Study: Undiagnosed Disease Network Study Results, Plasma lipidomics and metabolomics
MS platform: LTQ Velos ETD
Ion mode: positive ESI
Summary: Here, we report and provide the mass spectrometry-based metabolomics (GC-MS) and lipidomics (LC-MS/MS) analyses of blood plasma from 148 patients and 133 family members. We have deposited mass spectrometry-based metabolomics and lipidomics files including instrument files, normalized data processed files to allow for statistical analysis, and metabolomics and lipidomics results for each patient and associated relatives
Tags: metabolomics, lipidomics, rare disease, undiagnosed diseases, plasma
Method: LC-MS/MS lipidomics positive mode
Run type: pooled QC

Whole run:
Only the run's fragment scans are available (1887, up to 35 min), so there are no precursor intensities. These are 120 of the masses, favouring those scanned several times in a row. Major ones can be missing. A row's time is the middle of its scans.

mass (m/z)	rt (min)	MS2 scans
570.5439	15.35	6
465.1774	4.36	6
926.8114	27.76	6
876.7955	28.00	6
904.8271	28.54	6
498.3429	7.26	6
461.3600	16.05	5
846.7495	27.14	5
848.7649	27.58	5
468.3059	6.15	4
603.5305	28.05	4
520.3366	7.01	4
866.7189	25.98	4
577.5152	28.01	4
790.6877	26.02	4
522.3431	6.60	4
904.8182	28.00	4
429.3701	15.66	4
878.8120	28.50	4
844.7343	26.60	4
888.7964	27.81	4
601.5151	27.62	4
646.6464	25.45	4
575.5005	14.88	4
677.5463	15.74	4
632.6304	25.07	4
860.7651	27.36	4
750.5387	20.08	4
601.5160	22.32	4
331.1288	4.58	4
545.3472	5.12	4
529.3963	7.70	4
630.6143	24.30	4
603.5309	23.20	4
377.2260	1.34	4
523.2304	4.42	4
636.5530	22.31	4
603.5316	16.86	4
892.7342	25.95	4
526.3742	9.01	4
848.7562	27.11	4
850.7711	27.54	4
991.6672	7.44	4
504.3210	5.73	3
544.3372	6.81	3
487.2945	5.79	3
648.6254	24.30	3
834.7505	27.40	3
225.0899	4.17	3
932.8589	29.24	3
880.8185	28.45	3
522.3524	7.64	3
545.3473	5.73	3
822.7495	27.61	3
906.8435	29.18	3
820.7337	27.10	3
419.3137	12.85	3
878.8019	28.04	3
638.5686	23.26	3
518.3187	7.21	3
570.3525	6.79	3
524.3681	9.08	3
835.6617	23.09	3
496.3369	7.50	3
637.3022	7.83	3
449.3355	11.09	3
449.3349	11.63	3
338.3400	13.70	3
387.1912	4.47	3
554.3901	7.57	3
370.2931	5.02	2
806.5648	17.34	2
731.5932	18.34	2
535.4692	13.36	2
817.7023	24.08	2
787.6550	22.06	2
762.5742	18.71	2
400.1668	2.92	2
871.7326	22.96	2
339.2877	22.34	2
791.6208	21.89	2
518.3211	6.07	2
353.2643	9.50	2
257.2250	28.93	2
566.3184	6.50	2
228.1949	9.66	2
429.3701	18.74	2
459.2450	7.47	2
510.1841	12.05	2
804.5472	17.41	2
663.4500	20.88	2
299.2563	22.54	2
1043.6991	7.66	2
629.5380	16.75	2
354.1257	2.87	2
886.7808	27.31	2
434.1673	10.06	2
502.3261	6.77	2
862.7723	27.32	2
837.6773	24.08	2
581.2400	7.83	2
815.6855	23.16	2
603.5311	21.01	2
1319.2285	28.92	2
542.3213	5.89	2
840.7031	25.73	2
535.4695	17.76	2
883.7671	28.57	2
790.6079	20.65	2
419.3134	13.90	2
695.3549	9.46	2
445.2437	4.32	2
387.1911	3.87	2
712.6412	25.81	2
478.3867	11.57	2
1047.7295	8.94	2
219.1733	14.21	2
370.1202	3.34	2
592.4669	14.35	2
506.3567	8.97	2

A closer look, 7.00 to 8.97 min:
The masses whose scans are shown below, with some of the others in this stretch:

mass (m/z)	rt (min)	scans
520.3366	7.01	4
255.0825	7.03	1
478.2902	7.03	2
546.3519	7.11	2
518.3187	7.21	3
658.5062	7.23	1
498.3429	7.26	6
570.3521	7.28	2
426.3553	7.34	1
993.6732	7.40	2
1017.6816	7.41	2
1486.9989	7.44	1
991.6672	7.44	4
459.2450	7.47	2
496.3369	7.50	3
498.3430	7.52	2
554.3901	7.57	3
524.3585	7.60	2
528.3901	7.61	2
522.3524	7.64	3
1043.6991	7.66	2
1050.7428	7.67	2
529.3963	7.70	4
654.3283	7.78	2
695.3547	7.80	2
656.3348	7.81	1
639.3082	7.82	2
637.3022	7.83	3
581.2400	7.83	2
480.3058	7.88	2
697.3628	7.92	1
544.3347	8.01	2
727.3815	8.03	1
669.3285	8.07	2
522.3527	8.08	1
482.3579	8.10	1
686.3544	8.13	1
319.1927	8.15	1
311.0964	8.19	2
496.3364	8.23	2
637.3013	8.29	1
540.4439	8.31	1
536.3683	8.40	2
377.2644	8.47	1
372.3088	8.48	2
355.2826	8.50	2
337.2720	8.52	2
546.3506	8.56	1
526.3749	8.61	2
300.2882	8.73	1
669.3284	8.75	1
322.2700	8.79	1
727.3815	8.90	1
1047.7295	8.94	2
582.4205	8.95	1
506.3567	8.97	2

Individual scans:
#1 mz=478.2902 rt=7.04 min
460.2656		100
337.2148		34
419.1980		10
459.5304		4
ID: Composition C23H45NO7P+; not identified further. This scan alone may not settle the call. Much of the strong signal is not assigned to this ion.

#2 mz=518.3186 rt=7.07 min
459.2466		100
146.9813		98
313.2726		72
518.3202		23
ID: A weak lead: LPC 16:0, C24H50NO7P, [M+Na]+.
Peak formulas, by exact mass:
  m/z 146.9813 C2H5NaO4P+
  m/z 313.2726 C19H37O3+
  m/z 459.2466 C21H41NaO7P+ loss of C3H9N
  m/z 518.3202 precursor

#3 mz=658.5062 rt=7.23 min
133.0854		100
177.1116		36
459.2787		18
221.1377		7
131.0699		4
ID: Ion C33H72NO11+, likely [M+NH4]+ of C33H68O11; structure open.
Peak formulas, by exact mass:
  m/z 131.0699 C6H11O3+
  m/z 133.0854 C6H13O3+
  m/z 177.1116 C8H17O4+
  m/z 221.1377 C10H21O5+
  m/z 459.2787 C20H43O11+ loss of C13H29N
Chance of each structure for C33H68O11 [M+NH4]+:
  CCCCCCCCCCCC(C)OCCOCCOCCOCCOCCOCCOCCOCCOCCOCCO (0.13)
  C13-Alcohol-10-ethoxylate, CCCCCCCCCCCCCOCCOCCOCCOCCOCCOCCOCCOCCOCCOCCO (0.11)
  other (0.76)

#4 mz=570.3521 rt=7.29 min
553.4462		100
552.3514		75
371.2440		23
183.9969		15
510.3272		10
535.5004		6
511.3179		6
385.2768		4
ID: Composition C30H53NO7P+; not identified further. This scan alone may not settle the call. Much of the strong signal is not assigned to this ion.

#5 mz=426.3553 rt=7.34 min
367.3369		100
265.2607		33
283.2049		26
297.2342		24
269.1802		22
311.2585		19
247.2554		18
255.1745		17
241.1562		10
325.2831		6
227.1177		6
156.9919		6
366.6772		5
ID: Tentative composition C25H48NO4+.

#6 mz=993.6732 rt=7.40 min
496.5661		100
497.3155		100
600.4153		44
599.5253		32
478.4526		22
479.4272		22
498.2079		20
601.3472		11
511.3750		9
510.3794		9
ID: Tentative composition C48H101N2O14P2+. What was isolated is the M+2 isotope of that ion.

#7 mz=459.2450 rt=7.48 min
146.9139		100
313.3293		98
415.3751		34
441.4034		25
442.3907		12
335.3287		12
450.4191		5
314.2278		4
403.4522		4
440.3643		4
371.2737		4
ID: Tentative composition C21H41NaO7P+. This scan alone may not settle the call.

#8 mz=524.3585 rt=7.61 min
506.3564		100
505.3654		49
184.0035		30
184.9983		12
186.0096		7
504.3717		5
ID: Tentative composition C26H53NO7P+. What was isolated is the M+2 isotope of that ion.

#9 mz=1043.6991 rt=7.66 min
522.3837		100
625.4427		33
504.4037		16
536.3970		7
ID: Composition C52H105N2O14P2+; not identified further. This scan alone may not settle the call. Much of the strong signal is not assigned to this ion.

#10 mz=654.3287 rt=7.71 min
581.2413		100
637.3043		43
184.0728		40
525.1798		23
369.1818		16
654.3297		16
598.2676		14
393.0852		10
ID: Tentative composition C33H54NO8P2+.
Peak formulas, by exact mass:
  m/z 184.0728 C5H15NO4P+
  m/z 369.1818 C19H30O5P+
  m/z 393.0852 C15H23O8P2+
  m/z 525.1798 C25H35O8P2+ loss of C8H19N
  m/z 581.2413 C29H43O8P2+ loss of C4H11N
  m/z 598.2676 C29H46NO8P2+ loss of C4H8
  m/z 637.3043 C33H51O8P2+ loss of NH3
  m/z 654.3297 precursor

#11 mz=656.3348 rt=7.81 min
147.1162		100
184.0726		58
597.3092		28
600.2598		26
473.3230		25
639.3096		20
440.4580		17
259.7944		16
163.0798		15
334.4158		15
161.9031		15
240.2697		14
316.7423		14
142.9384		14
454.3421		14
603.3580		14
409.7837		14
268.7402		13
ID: Mass differences fit NH3 to 639.3096. Low-mass fragments fit 147.1162 C11H15+.

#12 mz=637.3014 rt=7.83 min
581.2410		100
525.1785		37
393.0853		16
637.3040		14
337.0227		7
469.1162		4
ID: Tentative composition C33H51O8P2+. This ion alone may not settle the call.
Peak formulas, by exact mass:
  m/z 337.0227 C11H15O8P2+
  m/z 393.0853 C15H23O8P2+
  m/z 469.1162 C21H27O8P2+ loss of C12H24
  m/z 525.1785 C25H35O8P2+ loss of C8H16
  m/z 581.2410 C29H43O8P2+ loss of C4H8
  m/z 637.3040 precursor

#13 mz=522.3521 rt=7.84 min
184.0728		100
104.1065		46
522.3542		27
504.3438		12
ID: lysophosphatidylcholine; LPC 18:1; C26H52NO7P; [M+H]+.
Peak formulas, by exact mass:
  m/z 104.1065 C5H14NO+
  m/z 184.0728 C5H15NO4P+
  m/z 504.3438 C26H51NO6P+ loss of H2O
  m/z 522.3542 precursor

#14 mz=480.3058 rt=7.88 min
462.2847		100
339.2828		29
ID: Tentative composition C23H47NO7P+. Much of the strong signal is not assigned to this ion.

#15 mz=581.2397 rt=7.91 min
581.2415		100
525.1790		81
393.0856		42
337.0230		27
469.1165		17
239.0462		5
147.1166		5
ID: Tentative formulas, best first: C29H43O8P2+, score 0.23. Mass differences fit C4H8 to 525.1790. Low-mass fragments fit 147.1166 C11H15+.

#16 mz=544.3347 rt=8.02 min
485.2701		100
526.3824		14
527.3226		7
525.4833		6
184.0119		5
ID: Tentative composition C26H52NNaO7P+. Much of the strong signal is not assigned to this ion.

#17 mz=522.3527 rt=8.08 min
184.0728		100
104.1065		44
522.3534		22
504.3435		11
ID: Level 3: LPC 18:1 | C26H52NO7P | [M+H]+.
Peak formulas, by exact mass:
  m/z 104.1065 C5H14NO+
  m/z 184.0728 C5H15NO4P+
  m/z 504.3435 C26H51NO6P+ loss of H2O
  m/z 522.3534 precursor

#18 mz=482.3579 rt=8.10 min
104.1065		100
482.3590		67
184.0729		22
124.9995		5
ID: Probably LPC O-16:0, C24H52NO6P, as [M+H]+.
Peak formulas, by exact mass:
  m/z 104.1065 C5H14NO+
  m/z 124.9995 C2H6O4P+
  m/z 184.0729 C5H15NO4P+
  m/z 482.3590 precursor

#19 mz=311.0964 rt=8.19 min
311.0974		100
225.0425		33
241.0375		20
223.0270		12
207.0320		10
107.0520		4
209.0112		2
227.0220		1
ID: Reads as siloxane background ion.

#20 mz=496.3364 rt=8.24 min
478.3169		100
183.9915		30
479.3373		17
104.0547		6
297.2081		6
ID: Tentative composition C24H51NO7P+. Much of the strong signal is not assigned to this ion.

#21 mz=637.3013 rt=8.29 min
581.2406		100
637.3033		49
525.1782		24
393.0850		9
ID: Tentative formulas, best first: C27H50NaO15+, score 0.47; C29H49O15+, score 0.14. Mass differences fit C4H8 to 581.2406.

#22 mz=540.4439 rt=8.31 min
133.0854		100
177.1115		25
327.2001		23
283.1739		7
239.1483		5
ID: Tentatively CCCCCCCCCCCCCCOCCOCCOCCOCCOCCOCCOCCO or a related isomer (C28H58O8, [M+NH4]+). Class: Organooxygen compounds.
Peak formulas, by exact mass:
  m/z 239.1483 C10H23O6+
  m/z 283.1739 C12H27O7+
  m/z 327.2001 C14H31O8+

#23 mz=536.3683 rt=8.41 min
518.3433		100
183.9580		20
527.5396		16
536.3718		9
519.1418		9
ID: Composition C27H55NO7P+; not identified further. This scan alone may not settle the call. Much of the strong signal is not assigned to this ion.

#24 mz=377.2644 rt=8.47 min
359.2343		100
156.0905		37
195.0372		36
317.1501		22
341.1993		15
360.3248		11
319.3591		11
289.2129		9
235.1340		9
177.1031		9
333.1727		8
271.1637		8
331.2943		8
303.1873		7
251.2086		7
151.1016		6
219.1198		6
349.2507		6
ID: Tentative composition C21H38NaO4+. This ion alone may not settle the call.

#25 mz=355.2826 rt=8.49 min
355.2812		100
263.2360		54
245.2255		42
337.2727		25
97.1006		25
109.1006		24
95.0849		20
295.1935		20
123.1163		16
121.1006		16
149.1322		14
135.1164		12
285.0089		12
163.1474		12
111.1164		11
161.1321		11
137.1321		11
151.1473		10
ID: Level 3: C21H38O4 | [M+H]+ | MG 18:2 or isomer. (monoacylglycerol).
Peak formulas, by exact mass:
  m/z 95.0849 C7H11+
  m/z 97.1006 C7H13+
  m/z 109.1006 C8H13+
  m/z 111.1164 C8H15+
  m/z 121.1006 C9H13+
  m/z 123.1163 C9H15+
  m/z 135.1164 C10H15+
  m/z 137.1321 C10H17+
  m/z 149.1322 C11H17+
  m/z 151.1473 C11H19+
  m/z 161.1321 C12H17+
  m/z 163.1474 C12H19+ loss of C9H20O4
  m/z 245.2255 C18H29+
  m/z 263.2360 C18H31O+ loss of C3H8O3
  m/z 337.2727 C21H37O3+ loss of H2O
  m/z 355.2812 precursor

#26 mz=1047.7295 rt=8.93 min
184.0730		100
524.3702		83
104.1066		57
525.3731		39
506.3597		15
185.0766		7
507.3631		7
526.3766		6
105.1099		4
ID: Composition C52H109N2O14P2+; not identified further. Class: Glycerophospholipids.
Peak formulas, by exact mass:
  m/z 104.1066 C5H14NO+
  m/z 184.0730 C5H15NO4P+

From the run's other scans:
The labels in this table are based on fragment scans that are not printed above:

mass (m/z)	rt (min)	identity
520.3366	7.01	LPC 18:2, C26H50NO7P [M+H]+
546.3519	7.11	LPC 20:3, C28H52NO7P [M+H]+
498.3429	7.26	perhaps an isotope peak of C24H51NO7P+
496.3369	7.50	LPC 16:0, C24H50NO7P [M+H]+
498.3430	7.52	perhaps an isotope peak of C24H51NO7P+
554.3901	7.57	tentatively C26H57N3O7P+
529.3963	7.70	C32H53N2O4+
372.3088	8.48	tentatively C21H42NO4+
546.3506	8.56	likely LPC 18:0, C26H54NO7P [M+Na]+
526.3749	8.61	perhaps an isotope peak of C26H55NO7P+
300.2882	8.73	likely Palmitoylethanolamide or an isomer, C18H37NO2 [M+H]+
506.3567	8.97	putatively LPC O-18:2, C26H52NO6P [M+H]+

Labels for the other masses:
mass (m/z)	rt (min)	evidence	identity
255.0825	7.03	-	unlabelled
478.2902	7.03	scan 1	probably C23H45NO7P+ (the spectrum may be mixed)
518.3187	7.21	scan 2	tentatively LPC 16:0, C24H50NO7P [M+Na]+
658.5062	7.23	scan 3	probably C33H68O11 [M+NH4]+
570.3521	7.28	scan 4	probably C30H53NO7P+ (the spectrum may be mixed)
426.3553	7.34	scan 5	tentatively C25H48NO4+
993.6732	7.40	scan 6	perhaps an isotope peak of C48H101N2O14P2+
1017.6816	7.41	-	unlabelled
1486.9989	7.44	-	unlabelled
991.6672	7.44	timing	probably [2M+H]+ of the molecule that gives 496.3369 (LPC 16:0)
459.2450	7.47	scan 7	tentatively C21H41NaO7P+
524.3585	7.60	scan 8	perhaps an isotope peak of C26H53NO7P+
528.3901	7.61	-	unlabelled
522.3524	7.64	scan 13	LPC 18:1, C26H52NO7P [M+H]+
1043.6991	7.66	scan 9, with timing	probably [2M+H]+ of the molecule that gives 522.3524 (LPC 18:1)
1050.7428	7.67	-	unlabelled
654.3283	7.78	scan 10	tentatively C33H54NO8P2+
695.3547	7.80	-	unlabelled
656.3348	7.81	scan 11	unlabelled
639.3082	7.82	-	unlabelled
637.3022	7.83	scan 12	tentatively C33H51O8P2+
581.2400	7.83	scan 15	unlabelled
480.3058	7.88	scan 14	tentatively C23H47NO7P+ (the spectrum may be mixed)
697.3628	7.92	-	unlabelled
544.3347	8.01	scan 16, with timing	probably [M+Na]+ of the molecule that gives 522.3527 (LPC 18:1)
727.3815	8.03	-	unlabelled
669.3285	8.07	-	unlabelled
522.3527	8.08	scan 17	LPC 18:1, C26H52NO7P [M+H]+
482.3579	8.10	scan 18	likely LPC O-16:0, C24H52NO6P [M+H]+
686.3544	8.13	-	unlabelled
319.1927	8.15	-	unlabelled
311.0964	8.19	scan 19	probably a siloxane background ion
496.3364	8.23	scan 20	tentatively C24H51NO7P+ (the spectrum may be mixed)
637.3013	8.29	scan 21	unlabelled
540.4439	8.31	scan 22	tentatively CCCCCCCCCCCCCCOCCOCCOCCOCCOCCOCCOCCO or an isomer, C28H58O8 [M+NH4]+, usually a lab contaminant
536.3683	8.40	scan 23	probably C27H55NO7P+ (the spectrum may be mixed)
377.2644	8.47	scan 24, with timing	probably [M+Na]+ of the molecule that gives 355.2826 (tentatively MG 18:2 or an isomer)
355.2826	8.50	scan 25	tentatively MG 18:2 or an isomer, C21H38O4 [M+H]+
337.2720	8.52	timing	probably [M+H-H2O]+ of the molecule that gives 355.2826 (tentatively MG 18:2 or an isomer)
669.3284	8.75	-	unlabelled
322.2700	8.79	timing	probably [M+Na]+ of the molecule that gives 300.2882 (likely Palmitoylethanolamide or an isomer)
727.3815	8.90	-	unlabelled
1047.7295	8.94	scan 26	C52H109N2O14P2+
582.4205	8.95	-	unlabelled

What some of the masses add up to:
- At 7.50 min, 2 masses probably come from one molecule, LPC 16:0 (C24H50NO7P): 496.3369 [M+H]+ and 991.6672 [2M+H]+.
- At 7.64 min, 2 masses probably come from one molecule, LPC 18:1 (C26H52NO7P): 522.3524 [M+H]+ and 1043.6991 [2M+H]+.
- At 8.08 min, 2 masses probably come from one molecule, LPC 18:1 (C26H52NO7P): 522.3527 [M+H]+ and 544.3347 [M+Na]+.
- At 8.50 min, 3 masses probably come from one molecule, tentatively MG 18:2 or an isomer (C21H38O4): 355.2826 [M+H]+, 377.2644 [M+Na]+ and 337.2720 [M+H-H2O]+.
- At 8.73 min, 2 masses probably come from one molecule, likely Palmitoylethanolamide or an isomer (C18H37NO2): 300.2882 [M+H]+ and 322.2700 [M+Na]+.